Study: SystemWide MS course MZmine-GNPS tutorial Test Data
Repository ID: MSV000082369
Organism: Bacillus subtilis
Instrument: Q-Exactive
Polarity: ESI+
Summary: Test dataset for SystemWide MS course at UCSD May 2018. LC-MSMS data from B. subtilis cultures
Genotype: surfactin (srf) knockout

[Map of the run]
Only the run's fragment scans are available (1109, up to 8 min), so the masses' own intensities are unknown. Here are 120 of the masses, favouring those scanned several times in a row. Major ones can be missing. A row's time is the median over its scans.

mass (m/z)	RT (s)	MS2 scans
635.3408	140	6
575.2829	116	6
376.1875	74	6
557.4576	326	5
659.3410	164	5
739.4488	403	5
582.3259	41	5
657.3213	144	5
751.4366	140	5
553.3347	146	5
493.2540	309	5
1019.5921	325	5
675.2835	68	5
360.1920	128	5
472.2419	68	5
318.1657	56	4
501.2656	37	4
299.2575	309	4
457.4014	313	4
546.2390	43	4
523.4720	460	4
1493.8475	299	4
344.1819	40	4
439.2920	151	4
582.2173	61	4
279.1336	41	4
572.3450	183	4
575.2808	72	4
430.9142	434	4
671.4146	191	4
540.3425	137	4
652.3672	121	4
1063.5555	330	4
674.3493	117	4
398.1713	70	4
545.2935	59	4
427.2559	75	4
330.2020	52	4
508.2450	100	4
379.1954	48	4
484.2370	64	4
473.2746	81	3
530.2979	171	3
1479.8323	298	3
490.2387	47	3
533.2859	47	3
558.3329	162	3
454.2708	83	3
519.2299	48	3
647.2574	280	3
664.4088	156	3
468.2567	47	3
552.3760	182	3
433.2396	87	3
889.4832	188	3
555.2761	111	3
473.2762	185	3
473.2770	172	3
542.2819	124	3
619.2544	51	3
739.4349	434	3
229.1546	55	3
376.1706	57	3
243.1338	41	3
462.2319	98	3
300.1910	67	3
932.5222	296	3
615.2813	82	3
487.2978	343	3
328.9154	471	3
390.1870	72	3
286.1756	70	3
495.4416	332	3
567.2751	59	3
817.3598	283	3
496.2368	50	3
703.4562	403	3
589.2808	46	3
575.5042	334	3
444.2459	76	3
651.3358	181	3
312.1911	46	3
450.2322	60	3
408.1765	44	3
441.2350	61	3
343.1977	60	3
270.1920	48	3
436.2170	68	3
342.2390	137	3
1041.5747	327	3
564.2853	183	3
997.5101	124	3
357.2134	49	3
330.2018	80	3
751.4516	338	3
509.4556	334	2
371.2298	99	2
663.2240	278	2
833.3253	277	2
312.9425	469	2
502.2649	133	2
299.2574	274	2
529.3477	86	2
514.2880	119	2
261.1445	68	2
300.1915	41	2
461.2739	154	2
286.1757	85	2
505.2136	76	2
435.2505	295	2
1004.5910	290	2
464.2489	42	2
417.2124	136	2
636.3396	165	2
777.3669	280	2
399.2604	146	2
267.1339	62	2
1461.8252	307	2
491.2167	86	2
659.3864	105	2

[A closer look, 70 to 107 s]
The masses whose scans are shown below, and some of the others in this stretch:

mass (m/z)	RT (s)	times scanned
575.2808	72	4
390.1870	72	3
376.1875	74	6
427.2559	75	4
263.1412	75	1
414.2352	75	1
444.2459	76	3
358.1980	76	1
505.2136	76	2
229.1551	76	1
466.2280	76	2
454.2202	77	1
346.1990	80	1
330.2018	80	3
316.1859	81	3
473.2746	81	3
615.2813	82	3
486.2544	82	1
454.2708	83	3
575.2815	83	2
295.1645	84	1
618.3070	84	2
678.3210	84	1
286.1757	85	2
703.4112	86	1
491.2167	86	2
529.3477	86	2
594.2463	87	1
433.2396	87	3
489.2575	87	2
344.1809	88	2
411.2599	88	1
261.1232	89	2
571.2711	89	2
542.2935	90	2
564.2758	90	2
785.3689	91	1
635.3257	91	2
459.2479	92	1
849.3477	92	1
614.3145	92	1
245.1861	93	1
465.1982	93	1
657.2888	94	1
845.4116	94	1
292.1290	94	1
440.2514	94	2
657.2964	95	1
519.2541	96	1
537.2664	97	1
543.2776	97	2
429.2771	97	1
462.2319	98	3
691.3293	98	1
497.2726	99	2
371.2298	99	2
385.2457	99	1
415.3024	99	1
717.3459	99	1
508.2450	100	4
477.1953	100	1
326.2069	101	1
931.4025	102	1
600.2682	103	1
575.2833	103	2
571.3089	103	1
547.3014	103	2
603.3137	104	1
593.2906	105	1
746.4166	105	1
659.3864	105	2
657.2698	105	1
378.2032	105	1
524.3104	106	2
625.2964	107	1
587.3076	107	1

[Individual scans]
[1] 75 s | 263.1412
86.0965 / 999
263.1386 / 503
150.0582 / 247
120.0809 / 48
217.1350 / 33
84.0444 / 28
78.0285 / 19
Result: Tentative formulas, best first: C11H23N2O3S+ 0.17. Small ions: 86.0965 C5H12N+.

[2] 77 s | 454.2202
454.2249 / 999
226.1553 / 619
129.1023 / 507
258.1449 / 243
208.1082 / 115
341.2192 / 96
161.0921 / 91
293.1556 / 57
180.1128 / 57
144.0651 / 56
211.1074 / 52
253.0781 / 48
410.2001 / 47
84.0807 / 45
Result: Small ions: 161.0921 C6H13N2O3+, 144.0651 C6H10NO3+, 84.0807 C5H10N+.

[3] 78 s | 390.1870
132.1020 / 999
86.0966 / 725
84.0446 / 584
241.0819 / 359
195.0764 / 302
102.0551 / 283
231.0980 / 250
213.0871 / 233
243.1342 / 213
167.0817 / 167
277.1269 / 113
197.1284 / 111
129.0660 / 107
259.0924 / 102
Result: [M+H]+ of C16H27N3O8; a weak lead is Glu-Glu-Leu, CC(C)CC(NC(=O)C(CCC(=O)O)NC(=O)C(N)CCC(=O)O)C(=O)O or something close to it.
Ranked candidates for C16H27N3O8 [M+H]+:
Glu-Glu-Leu, CC(C)CC(NC(=O)C(CCC(=O)O)NC(=O)C(N)CCC(=O)O)C(=O)O: 34%
Glu-Glu-Ile, CCC(C)C(NC(=O)C(CCC(=O)O)NC(=O)C(N)CCC(=O)O)C(=O)O: 10%
none of these: 56%
Peaks:
m/z 259.0924 C10H15N2O6+
m/z 243.1342 C11H19N2O4+
m/z 241.0819 C10H13N2O5+
m/z 231.0980 C9H15N2O5+
m/z 213.0871 C9H13N2O4+
m/z 197.1284 C10H17N2O2+
m/z 195.0764 C9H11N2O3+
m/z 167.0817 C8H11N2O2+
m/z 132.1020 C6H14NO2+
m/z 129.0660 C5H9N2O2+
m/z 102.0551 C4H8NO2+
m/z 86.0966 C5H12N+
m/z 84.0446 C4H6NO+

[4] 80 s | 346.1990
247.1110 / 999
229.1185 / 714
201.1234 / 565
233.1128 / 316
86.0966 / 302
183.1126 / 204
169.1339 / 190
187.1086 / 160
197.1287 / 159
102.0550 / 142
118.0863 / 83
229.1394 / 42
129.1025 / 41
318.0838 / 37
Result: Ion C15H28N3O6+, likely [M+H]+ of C15H27N3O6; structure open.
Ranked candidates for C15H27N3O6 [M+H]+:
Glu-Val-Val, CC(C)C(NC(=O)C(NC(=O)C(N)CCC(=O)O)C(C)C)C(=O)O: 45%
Val-Glu-Val, CC(C)C(N)C(=O)NC(CCC(=O)O)C(=O)NC(C(=O)O)C(C)C: 4%
Leu-Asp-Val, CC(C)CC(N)C(=O)NC(CC(=O)O)C(=O)NC(C(=O)O)C(C)C: 3%
none of these: 48%
Peaks:
m/z 233.1128 C9H17N2O5+
m/z 229.1185 C10H17N2O4+
m/z 201.1234 C9H17N2O3+
m/z 197.1287 C10H17N2O2+
m/z 187.1086 C8H15N2O3+
m/z 183.1126 C9H15N2O2+
m/z 169.1339 C9H17N2O+
m/z 129.1025 C6H13N2O+
m/z 118.0863 C5H12NO2+
m/z 102.0550 C4H8NO2+
m/z 86.0966 C5H12N+

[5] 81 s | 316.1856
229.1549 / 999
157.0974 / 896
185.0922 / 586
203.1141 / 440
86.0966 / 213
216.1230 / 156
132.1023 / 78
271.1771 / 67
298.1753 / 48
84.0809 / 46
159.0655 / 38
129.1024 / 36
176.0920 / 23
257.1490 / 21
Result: Ion C14H26N3O5+, likely [M+H]+ of C14H25N3O5; structure open.
Peaks:
m/z 298.1753 C14H24N3O4+ (H2O lost)
m/z 229.1549 C11H21N2O3+ (C3H5NO2 lost)
m/z 216.1230 C10H18NO4+
m/z 185.0922 C8H13N2O3+
m/z 157.0974 C7H13N2O2+
m/z 132.1023 C6H14NO2+
m/z 86.0966 C5H12N+
m/z 84.0809 C5H10N+

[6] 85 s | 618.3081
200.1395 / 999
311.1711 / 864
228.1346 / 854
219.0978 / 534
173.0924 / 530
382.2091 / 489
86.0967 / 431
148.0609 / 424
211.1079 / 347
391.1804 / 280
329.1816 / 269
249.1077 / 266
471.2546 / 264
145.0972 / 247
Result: Tentative formulas, best first: C24H48N3O15+ 0.14. Small ions: 145.0972 C6H13N2O2+, 86.0967 C5H12N+.

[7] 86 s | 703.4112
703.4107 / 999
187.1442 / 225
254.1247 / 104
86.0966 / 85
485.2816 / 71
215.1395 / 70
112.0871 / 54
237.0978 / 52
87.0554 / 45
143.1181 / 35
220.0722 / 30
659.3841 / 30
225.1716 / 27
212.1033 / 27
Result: Small ions: 143.1181 C7H15N2O+, 87.0554 C3H7N2O+, 86.0966 C5H12N+.

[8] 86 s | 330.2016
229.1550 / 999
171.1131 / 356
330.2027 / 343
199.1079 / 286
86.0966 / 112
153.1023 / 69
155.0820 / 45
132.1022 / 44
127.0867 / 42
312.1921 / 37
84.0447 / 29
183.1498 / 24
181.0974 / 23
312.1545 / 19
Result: [M+H]+ of C15H27N3O5; a weak lead is Thr-Pro-Ile, CCC(C)C(NC(=O)C1CCCN1C(=O)C(N)C(C)O)C(=O)O or something close to it.
Ranked candidates for C15H27N3O5 [M+H]+:
Thr-Pro-Ile, CCC(C)C(NC(=O)C1CCCN1C(=O)C(N)C(C)O)C(=O)O: 42%
Thr-Pro-Leu, CC(C)CC(NC(=O)C1CCCN1C(=O)C(N)C(C)O)C(=O)O: 17%
none of these: 41%
Peaks:
m/z 330.2027 C15H28N3O5+ (precursor)
m/z 229.1550 C11H21N2O3+
m/z 199.1079 C9H15N2O3+
m/z 171.1131 C8H15N2O2+
m/z 155.0820 C7H11N2O2+
m/z 153.1023 C8H13N2O+
m/z 132.1022 C6H14NO2+
m/z 127.0867 C6H11N2O+
m/z 86.0966 C5H12N+

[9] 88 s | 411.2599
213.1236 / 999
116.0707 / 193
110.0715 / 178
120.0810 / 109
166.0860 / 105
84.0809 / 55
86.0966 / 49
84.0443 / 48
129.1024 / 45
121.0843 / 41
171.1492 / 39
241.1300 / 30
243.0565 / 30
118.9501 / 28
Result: Ion formula probably C20H35N4O5+.
Peaks:
m/z 213.1236 C10H17N2O3+
m/z 166.0860 C9H12NO2+
m/z 129.1024 C6H13N2O+
m/z 120.0810 C8H10N+
m/z 116.0707 C5H10NO2+
m/z 110.0715 C5H8N3+
m/z 86.0966 C5H12N+
m/z 84.0809 C5H10N+
m/z 84.0443 C4H6NO+

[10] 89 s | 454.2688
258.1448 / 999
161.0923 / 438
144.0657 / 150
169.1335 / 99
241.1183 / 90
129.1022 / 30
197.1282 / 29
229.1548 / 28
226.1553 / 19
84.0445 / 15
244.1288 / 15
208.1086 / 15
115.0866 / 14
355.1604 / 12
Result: Ion formula probably C26H36N3O4+.
Peaks:
m/z 258.1448 C11H20N3O4+
m/z 241.1183 C11H17N2O4+
m/z 169.1335 C9H17N2O+
m/z 161.0923 C6H13N2O3+
m/z 144.0657 C6H10NO3+

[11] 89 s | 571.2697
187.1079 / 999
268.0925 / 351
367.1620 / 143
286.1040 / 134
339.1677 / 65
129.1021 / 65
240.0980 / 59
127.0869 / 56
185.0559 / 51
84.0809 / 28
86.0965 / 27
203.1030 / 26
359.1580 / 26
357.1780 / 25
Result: Ion C24H39N6O10+, likely [M+H]+ of C24H38N6O10; structure open.
Peaks:
m/z 339.1677 C15H23N4O5+
m/z 286.1040 C11H16N3O6+
m/z 268.0925 C11H14N3O5+
m/z 240.0980 C10H14N3O4+
m/z 187.1079 C8H15N2O3+
m/z 185.0559 C7H9N2O4+
m/z 129.1021 C6H13N2O+
m/z 127.0869 C6H11N2O+

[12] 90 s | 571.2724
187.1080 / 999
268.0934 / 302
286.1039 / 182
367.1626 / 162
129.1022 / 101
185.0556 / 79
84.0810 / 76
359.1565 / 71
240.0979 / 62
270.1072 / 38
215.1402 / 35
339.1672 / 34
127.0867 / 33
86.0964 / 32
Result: Ion C24H39N6O10+, likely [M+H]+ of C24H38N6O10; structure open.
Peaks:
m/z 367.1626 C16H23N4O6+
m/z 359.1565 C14H23N4O7+
m/z 286.1039 C11H16N3O6+
m/z 268.0934 C11H14N3O5+
m/z 240.0979 C10H14N3O4+
m/z 187.1080 C8H15N2O3+
m/z 185.0556 C7H9N2O4+
m/z 129.1022 C6H13N2O+
m/z 84.0810 C5H10N+

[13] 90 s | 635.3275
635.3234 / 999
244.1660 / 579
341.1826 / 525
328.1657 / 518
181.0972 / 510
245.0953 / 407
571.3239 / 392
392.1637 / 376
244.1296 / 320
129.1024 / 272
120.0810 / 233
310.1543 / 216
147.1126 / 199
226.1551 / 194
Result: Small ions: 147.1126 C6H15N2O2+, 129.1024 C6H13N2O+, 120.0810 C8H10N+.

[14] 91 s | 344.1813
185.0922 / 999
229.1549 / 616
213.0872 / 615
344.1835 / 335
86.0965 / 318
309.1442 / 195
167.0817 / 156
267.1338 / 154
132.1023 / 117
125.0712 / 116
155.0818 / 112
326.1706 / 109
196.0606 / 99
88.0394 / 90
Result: [M+H]+ of C15H25N3O6; a weak lead is Asp-Pro-Ile, CCC(C)C(NC(=O)C1CCCN1C(=O)C(N)CC(=O)O)C(=O)O or something close to it.
Ranked candidates for C15H25N3O6 [M+H]+:
Asp-Pro-Ile, CCC(C)C(NC(=O)C1CCCN1C(=O)C(N)CC(=O)O)C(=O)O: 34%
Asp-Pro-Leu, CC(C)CC(NC(=O)C1CCCN1C(=O)C(N)CC(=O)O)C(=O)O: 16%
none of these: 50%
Peaks:
m/z 344.1835 C15H26N3O6+ (precursor)
m/z 326.1706 C15H24N3O5+ (H2O lost)
m/z 309.1442 C15H21N2O5+ (H2O + NH3 lost)
m/z 267.1338 C13H19N2O4+ (C2H7NO2 lost)
m/z 229.1549 C11H21N2O3+
m/z 213.0872 C9H13N2O4+
m/z 196.0606 C9H10NO4+
m/z 185.0922 C8H13N2O3+
m/z 167.0817 C8H11N2O2+
m/z 155.0818 C7H11N2O2+
m/z 132.1023 C6H14NO2+
m/z 125.0712 C6H9N2O+
m/z 88.0394 C3H6NO2+
m/z 86.0965 C5H12N+

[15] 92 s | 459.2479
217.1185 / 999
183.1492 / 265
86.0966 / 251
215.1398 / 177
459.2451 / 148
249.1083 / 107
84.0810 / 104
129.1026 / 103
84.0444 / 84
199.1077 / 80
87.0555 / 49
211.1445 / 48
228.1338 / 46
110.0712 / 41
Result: Tentative formulas, best first: C25H35N2O6+ 0.14. Small ions: 129.1026 C6H13N2O+, 86.0966 C5H12N+, 84.0810 C5H10N+, 84.0444 C4H6NO+.

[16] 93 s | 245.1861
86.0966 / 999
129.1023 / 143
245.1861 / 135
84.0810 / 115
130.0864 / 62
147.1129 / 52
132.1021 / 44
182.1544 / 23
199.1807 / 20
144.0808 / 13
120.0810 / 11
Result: [M+H]+ of C12H24N2O3; a weak lead is Leucylleucine, CC(C)CC(N)C(=O)NC(CC(C)C)C(=O)O or something close to it.
Ranked candidates for C12H24N2O3 [M+H]+:
Leucylleucine, CC(C)CC(N)C(=O)NC(CC(C)C)C(=O)O: 12%
Isoleucylisoleucine, CCC(C)C(N)C(=O)NC(C(=O)O)C(C)CC: 6%
H-Leu-Ile-OH, CCC(C)C(NC(=O)C(N)CC(C)C)C(=O)O: 6%
H-Ile-Leu-OH, CCC(C)C(N)C(=O)NC(CC(C)C)C(=O)O: 3%
none of these: 73%
Peaks:
m/z 245.1861 C12H25N2O3+ (precursor)
m/z 147.1129 C6H15N2O2+ (C6H10O lost)
m/z 132.1021 C6H14NO2+
m/z 130.0864 C6H12NO2+
m/z 129.1023 C6H13N2O+
m/z 86.0966 C5H12N+
m/z 84.0810 C5H10N+

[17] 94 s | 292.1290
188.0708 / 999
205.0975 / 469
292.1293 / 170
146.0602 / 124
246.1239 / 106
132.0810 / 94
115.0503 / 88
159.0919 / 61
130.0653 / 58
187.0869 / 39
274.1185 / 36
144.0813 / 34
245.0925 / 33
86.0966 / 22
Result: Likely NC(CO)C(=O)NC(Cc1c[nH]c2ccccc12)C(=O)O or a close isomer (C14H17N3O4, [M+H]+).
Peaks:
m/z 292.1293 C14H18N3O4+ (precursor)
m/z 246.1239 C13H16N3O2+ (CH2O2 lost)
m/z 205.0975 C11H13N2O2+ (C3H5NO2 lost)
m/z 188.0708 C11H10NO2+
m/z 159.0919 C10H11N2+
m/z 146.0602 C9H8NO+
m/z 132.0810 C9H10N+
m/z 130.0653 C9H8N+
m/z 115.0503 C4H7N2O2+

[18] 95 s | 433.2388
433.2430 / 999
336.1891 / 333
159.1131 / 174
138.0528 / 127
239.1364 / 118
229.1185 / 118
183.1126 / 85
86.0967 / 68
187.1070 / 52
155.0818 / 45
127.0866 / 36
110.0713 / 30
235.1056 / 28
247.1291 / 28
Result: Small ions: 159.1131 C7H15N2O2+, 155.0818 C7H11N2O2+, 110.0713 C5H8N3+, 86.0967 C5H12N+.

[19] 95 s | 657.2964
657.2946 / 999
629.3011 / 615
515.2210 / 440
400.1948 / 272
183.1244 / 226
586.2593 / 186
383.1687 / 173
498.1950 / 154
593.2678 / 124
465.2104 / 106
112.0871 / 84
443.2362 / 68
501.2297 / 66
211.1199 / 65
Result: Losses from the precursor: CO to 629.3011.

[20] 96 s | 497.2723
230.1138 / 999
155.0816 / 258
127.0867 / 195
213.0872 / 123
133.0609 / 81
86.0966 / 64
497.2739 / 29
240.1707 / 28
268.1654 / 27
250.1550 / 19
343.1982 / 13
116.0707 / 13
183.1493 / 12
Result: [M+H]+ of C22H36N6O7; a weak lead is CCC(C)C(NC(=O)C1CCCN1C(=O)CN)C(=O)N1CCCC1C(=O)NC(CC(N)=O)C(=O)O or something close to it.
Peaks:
m/z 497.2739 C22H37N6O7+ (precursor)
m/z 230.1138 C9H16N3O4+
m/z 213.0872 C9H13N2O4+
m/z 155.0816 C7H11N2O2+
m/z 133.0609 C4H9N2O3+
m/z 127.0867 C6H11N2O+
m/z 86.0966 C5H12N+

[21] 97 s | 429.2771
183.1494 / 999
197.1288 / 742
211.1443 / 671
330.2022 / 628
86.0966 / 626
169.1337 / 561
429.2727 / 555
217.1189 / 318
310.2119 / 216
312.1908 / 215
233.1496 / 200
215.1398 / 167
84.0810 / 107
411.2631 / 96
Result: Tentative formulas, best first: C22H41N2O4S+ 0.13; C25H37N2O4+ 0.11. Small ions: 86.0966 C5H12N+, 84.0810 C5H10N+.

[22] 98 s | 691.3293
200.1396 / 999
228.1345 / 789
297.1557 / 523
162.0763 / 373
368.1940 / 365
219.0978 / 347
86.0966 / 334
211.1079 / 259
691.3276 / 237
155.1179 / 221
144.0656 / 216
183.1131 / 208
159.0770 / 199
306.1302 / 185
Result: Small ions: 144.0656 C6H10NO3+, 86.0966 C5H12N+.

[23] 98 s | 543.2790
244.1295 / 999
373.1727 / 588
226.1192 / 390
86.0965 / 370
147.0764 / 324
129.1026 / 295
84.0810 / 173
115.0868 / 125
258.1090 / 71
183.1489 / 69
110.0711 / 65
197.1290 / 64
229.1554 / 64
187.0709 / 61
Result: Ion C23H39N6O9+, likely [M+H]+ of C23H38N6O9; structure open.
Peaks:
m/z 373.1727 C15H25N4O7+
m/z 258.1090 C10H16N3O5+
m/z 244.1295 C10H18N3O4+
m/z 229.1554 C11H21N2O3+
m/z 226.1192 C10H16N3O3+
m/z 197.1290 C10H17N2O2+
m/z 187.0709 C7H11N2O4+
m/z 183.1489 C10H19N2O+
m/z 147.0764 C5H11N2O3+
m/z 129.1026 C6H13N2O+
m/z 115.0868 C5H11N2O+
m/z 110.0711 C5H8N3+
m/z 86.0965 C5H12N+
m/z 84.0810 C5H10N+

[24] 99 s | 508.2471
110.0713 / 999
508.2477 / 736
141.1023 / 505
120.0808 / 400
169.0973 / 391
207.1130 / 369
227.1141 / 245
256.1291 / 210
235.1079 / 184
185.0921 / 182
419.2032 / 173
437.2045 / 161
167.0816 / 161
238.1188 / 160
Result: Tentative formulas, best first: C25H38N3O6S+ 0.13. Small ions: 120.0808 C8H10N+.

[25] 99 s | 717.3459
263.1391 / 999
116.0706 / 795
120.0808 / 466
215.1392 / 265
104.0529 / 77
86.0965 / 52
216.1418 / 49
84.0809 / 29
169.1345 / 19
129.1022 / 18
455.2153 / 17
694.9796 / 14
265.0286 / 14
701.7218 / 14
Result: Small ions: 120.0808 C8H10N+, 116.0706 C5H10NO2+, 86.0965 C5H12N+.

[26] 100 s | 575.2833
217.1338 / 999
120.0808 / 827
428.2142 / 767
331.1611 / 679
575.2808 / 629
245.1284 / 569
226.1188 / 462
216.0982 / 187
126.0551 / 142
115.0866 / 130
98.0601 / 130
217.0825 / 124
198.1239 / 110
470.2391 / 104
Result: Likely NC(=O)CCC(NC(=O)C1CCCN1C(=O)C1CCCN1C(=O)C(N)Cc1ccccc1)C(=O)NC(CO)C(=O)O or a close isomer (C27H38N6O8, [M+H]+).
Peaks:
m/z 575.2808 C27H39N6O8+ (precursor)
m/z 470.2391 C24H32N5O5+
m/z 428.2142 C18H30N5O7+
m/z 331.1611 C13H23N4O6+
m/z 245.1284 C14H17N2O2+
m/z 226.1188 C10H16N3O3+
m/z 217.1338 C13H17N2O+
m/z 216.0982 C8H14N3O4+
m/z 198.1239 C9H16N3O2+
m/z 126.0551 C6H8NO2+
m/z 120.0808 C8H10N+
m/z 115.0866 C5H11N2O+
m/z 98.0601 C5H8NO+

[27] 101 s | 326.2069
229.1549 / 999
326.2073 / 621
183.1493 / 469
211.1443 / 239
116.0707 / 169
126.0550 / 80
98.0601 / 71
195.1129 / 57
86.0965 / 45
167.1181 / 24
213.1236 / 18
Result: Ion C16H28N3O4+, likely [M+H]+ of C16H27N3O4; structure open.
Ranked candidates for C16H27N3O4 [M+H]+:
Pro-Ile-Pro, CCC(C)C(NC(=O)C1CCCN1)C(=O)N1CCCC1C(=O)O: 20%
Pro-Pro-Ile, CCC(C)C(NC(=O)C1CCCN1C(=O)C1CCCN1)C(=O)O: 11%
Pro-Leu-Pro, CC(C)CC(NC(=O)C1CCCN1)C(=O)N1CCCC1C(=O)O: 8%
Pro-Pro-Leu, CC(C)CC(NC(=O)C1CCCN1C(=O)C1CCCN1)C(=O)O: 5%
none of these: 56%
Peaks:
m/z 326.2073 C16H28N3O4+ (precursor)
m/z 229.1549 C11H21N2O3+ (C5H7NO lost)
m/z 211.1443 C11H19N2O2+
m/z 195.1129 C10H15N2O2+
m/z 183.1493 C10H19N2O+
m/z 126.0550 C6H8NO2+
m/z 116.0707 C5H10NO2+
m/z 98.0601 C5H8NO+
m/z 86.0965 C5H12N+

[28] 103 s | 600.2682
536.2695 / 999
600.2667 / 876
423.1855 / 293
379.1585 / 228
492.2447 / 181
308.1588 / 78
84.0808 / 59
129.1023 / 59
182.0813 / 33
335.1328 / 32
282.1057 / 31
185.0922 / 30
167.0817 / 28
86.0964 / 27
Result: Ion C24H43N5NaO9S+, likely [M+Na]+ of C24H43N5O9S; structure open. Another ion of the same compound would help confirm this.
Peaks:
m/z 600.2667 C24H43N5NaO9S+ (precursor)
m/z 536.2695 C23H39N5NaO8+ (CH4OS lost)
m/z 308.1588 C13H23N3NaO4+
m/z 129.1023 C6H13N2O+
m/z 84.0808 C5H10N+

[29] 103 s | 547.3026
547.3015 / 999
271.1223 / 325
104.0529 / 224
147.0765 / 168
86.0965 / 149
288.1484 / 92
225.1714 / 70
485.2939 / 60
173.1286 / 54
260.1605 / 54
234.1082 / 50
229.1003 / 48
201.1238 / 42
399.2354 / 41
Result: Small ions: 147.0765 C5H11N2O3+, 86.0965 C5H12N+.

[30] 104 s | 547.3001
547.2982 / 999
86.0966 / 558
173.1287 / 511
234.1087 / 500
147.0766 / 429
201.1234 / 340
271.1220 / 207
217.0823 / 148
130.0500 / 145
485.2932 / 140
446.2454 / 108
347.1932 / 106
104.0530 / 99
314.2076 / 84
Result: Small ions: 147.0766 C5H11N2O3+, 130.0500 C5H8NO3+, 86.0966 C5H12N+.

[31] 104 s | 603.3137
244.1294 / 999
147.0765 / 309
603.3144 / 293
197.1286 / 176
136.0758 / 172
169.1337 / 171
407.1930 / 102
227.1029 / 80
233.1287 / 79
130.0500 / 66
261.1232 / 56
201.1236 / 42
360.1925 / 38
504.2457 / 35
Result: Likely CC(C)C(N)C(=O)N1CCCC1C(=O)NC(Cc1ccc(O)cc1)C(=O)N1CCCC1C(=O)NC(CCC(N)=O)C(=O)O or a close isomer (C29H42N6O8, [M+H]+).
Peaks:
m/z 603.3144 C29H43N6O8+ (precursor)
m/z 407.1930 C19H27N4O6+
m/z 261.1232 C14H17N2O3+
m/z 244.1294 C10H18N3O4+
m/z 233.1287 C13H17N2O2+
m/z 201.1236 C9H17N2O3+
m/z 197.1286 C10H17N2O2+
m/z 169.1337 C9H17N2O+
m/z 147.0765 C5H11N2O3+
m/z 136.0758 C8H10NO+
m/z 130.0500 C5H8NO3+

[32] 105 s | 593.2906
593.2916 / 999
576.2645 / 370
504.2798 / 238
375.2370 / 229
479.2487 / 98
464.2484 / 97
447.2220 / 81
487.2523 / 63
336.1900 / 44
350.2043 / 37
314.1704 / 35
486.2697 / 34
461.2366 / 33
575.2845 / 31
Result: Ion C25H42N6NaO9+, likely [M+Na]+ of C25H42N6O9; structure open.
Peaks:
m/z 593.2916 C25H42N6NaO9+ (precursor)
m/z 576.2645 C25H39N5NaO9+ (NH3 lost)
m/z 464.2484 C20H35N5NaO6+
m/z 336.1900 C15H27N3NaO4+

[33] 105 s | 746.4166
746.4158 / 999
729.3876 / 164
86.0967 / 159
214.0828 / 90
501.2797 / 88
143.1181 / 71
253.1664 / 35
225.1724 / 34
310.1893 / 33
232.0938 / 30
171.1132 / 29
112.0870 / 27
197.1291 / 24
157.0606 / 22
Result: Tentative formulas, best first: C46H56N3O6+ 0.33. Losses from the precursor: NH3 to 729.3876. Small ions: 157.0606 C6H9N2O3+, 143.1181 C7H15N2O+, 86.0967 C5H12N+.

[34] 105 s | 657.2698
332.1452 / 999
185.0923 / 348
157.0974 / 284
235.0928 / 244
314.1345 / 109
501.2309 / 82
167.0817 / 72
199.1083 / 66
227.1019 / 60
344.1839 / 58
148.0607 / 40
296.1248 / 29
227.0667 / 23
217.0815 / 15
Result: Ion C27H41N6O13+, likely [M+H]+ of C27H40N6O13; structure open.
Ranked candidates for C27H40N6O13 [M+H]+:
CC(C)C(NC(=O)C(CC(=O)O)NC(=O)C1CCC(=O)N1)C(=O)N1CCCC1C(=O)NC(CO)C(=O)NC(CCC(=O)O)C(=O)O (in silico): 22%
none of these: 78%
Peaks:
m/z 314.1345 C13H20N3O6+
m/z 227.1019 C10H15N2O4+
m/z 199.1083 C9H15N2O3+
m/z 185.0923 C8H13N2O3+
m/z 167.0817 C8H11N2O2+
m/z 157.0974 C7H13N2O2+

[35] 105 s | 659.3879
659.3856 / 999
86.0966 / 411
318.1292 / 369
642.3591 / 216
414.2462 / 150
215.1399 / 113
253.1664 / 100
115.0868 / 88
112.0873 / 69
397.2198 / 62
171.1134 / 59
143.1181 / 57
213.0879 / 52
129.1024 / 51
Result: Tentative formulas, best first: C31H55N4O11+ 0.26; C34H56N2NaO9+ 0.14; C32H59N4O6S2+ 0.11. Losses from the precursor: NH3 to 642.3591. Small ions: 143.1181 C7H15N2O+, 129.1024 C6H13N2O+, 115.0868 C5H11N2O+, 86.0966 C5H12N+.

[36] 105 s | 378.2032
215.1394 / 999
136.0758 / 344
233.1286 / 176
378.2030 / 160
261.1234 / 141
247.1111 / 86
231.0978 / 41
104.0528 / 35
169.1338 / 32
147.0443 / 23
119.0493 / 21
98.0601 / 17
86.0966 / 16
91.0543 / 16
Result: Likely Tyr-Pro-Val, CC(C)C(NC(=O)C1CCCN1C(=O)C(N)Cc1ccc(O)cc1)C(=O)O or a close isomer (C19H27N3O5, [M+H]+).
Peaks:
m/z 378.2030 C19H28N3O5+ (precursor)
m/z 261.1234 C14H17N2O3+
m/z 247.1111 C18H15O+
m/z 233.1286 C13H17N2O2+
m/z 231.0978 C9H15N2O5+
m/z 215.1394 C10H19N2O3+
m/z 136.0758 C8H10NO+

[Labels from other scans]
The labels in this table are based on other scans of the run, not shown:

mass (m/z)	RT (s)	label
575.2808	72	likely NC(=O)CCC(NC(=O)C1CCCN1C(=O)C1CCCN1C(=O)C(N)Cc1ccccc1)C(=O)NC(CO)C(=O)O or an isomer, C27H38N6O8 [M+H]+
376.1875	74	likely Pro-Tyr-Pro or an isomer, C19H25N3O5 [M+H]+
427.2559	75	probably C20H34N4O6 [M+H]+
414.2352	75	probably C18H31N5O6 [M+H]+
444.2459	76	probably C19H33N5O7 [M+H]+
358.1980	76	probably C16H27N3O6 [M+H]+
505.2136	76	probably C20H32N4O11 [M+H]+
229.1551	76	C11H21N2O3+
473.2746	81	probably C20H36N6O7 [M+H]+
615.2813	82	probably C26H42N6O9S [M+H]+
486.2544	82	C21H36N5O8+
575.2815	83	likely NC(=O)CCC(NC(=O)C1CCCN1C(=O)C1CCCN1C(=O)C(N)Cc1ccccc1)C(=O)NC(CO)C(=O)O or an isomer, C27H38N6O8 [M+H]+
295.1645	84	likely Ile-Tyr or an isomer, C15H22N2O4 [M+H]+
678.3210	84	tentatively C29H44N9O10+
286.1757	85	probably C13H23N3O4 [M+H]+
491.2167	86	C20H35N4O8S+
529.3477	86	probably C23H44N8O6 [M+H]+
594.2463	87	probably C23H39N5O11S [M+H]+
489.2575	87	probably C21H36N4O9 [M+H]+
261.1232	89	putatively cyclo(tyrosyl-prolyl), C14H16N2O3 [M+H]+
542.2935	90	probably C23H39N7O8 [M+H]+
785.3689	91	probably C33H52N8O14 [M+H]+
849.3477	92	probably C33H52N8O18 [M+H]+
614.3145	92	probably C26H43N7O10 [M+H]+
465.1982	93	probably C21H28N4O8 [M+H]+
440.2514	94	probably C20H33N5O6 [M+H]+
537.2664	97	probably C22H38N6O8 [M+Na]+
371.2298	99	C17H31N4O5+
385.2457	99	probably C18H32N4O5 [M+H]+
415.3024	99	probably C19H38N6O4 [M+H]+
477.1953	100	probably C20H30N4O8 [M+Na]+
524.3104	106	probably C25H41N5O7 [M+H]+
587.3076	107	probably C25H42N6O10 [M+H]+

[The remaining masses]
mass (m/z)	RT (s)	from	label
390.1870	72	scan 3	tentatively Glu-Glu-Leu or an isomer, C16H27N3O8 [M+H]+
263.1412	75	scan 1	unassigned
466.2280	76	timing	probably [M+Na]+ of the molecule that gives 444.2459 (C19H33N5O7)
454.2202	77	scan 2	unassigned
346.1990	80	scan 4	probably C15H27N3O6 [M+H]+
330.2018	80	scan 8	tentatively Thr-Pro-Ile or an isomer, C15H27N3O5 [M+H]+
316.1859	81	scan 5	probably C14H25N3O5 [M+H]+
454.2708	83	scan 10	tentatively C26H36N3O4+
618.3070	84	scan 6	unassigned
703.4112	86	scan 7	unassigned
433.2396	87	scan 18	unassigned
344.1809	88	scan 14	tentatively Asp-Pro-Ile or an isomer, C15H25N3O6 [M+H]+
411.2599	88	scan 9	tentatively C20H35N4O5+
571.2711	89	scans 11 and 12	probably C24H38N6O10 [M+H]+
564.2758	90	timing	probably [M+Na]+ of the molecule that gives 542.2935 (C23H39N7O8)
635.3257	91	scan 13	unassigned
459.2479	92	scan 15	unassigned
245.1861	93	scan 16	tentatively Leucylleucine or an isomer, C12H24N2O3 [M+H]+
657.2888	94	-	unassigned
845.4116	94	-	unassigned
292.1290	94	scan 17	likely NC(CO)C(=O)NC(Cc1c[nH]c2ccccc12)C(=O)O or an isomer, C14H17N3O4 [M+H]+
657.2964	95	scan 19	unassigned
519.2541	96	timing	probably [M+Na]+ of the molecule that gives 497.2726 (C22H36N6O7)
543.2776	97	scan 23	probably C23H38N6O9 [M+H]+
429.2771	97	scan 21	unassigned
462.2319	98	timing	probably [M+Na]+ of the molecule that gives 440.2514 (C20H33N5O6)
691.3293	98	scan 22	unassigned
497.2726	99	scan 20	tentatively CCC(C)C(NC(=O)C1CCCN1C(=O)CN)C(=O)N1CCCC1C(=O)NC(CC(N)=O)C(=O)O or an isomer, C22H36N6O7 [M+H]+
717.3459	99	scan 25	unassigned
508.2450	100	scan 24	unassigned
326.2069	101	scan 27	probably C16H27N3O4 [M+H]+
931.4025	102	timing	probably [2M+Na]+ of the molecule that gives 477.1953 (C20H30N4O8)
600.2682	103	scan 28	probably C24H43N5O9S [M+Na]+
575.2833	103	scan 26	likely NC(=O)CCC(NC(=O)C1CCCN1C(=O)C1CCCN1C(=O)C(N)Cc1ccccc1)C(=O)NC(CO)C(=O)O or an isomer, C27H38N6O8 [M+H]+
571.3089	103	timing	probably [M+H]+ of the molecule that gives 593.2906 (C25H42N6O9)
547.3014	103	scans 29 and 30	unassigned
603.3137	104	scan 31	likely CC(C)C(N)C(=O)N1CCCC1C(=O)NC(Cc1ccc(O)cc1)C(=O)N1CCCC1C(=O)NC(CCC(N)=O)C(=O)O or an isomer, C29H42N6O8 [M+H]+
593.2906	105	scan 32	probably C25H42N6O9 [M+Na]+
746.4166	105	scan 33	unassigned
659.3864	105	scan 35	unassigned
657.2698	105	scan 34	probably C27H40N6O13 [M+H]+
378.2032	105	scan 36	likely Tyr-Pro-Val or an isomer, C19H27N3O5 [M+H]+
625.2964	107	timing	probably [M+Na]+ of the molecule that gives 603.3137 (C29H42N6O8)

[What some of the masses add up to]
- At 76 s, 2 masses probably come from one molecule, C19H33N5O7: 444.2459 [M+H]+ and 466.2280 [M+Na]+.
- At 90 s, 2 masses probably come from one molecule, C23H39N7O8: 542.2935 [M+H]+ and 564.2758 [M+Na]+.
- At 94 s, 2 masses probably come from one molecule, C20H33N5O6: 440.2514 [M+H]+ and 462.2319 [M+Na]+.
- At 99 s, 2 masses probably come from one molecule, tentatively CCC(C)C(NC(=O)C1CCCN1C(=O)CN)C(=O)N1CCCC1C(=O)NC(CC(N)=O)C(=O)O or an isomer (C22H36N6O7): 497.2726 [M+H]+ and 519.2541 [M+Na]+.
- At 100 s, 2 masses probably come from one molecule, C20H30N4O8: 477.1953 [M+Na]+ and 931.4025 [2M+Na]+.
- At 104 s, 2 masses probably come from one molecule, likely CC(C)C(N)C(=O)N1CCCC1C(=O)NC(Cc1ccc(O)cc1)C(=O)N1CCCC1C(=O)NC(CCC(N)=O)C(=O)O or an isomer (C29H42N6O8): 603.3137 [M+H]+ and 625.2964 [M+Na]+.
- At 105 s, 2 masses probably come from one molecule, C25H42N6O9: 593.2906 [M+Na]+ and 571.3089 [M+H]+.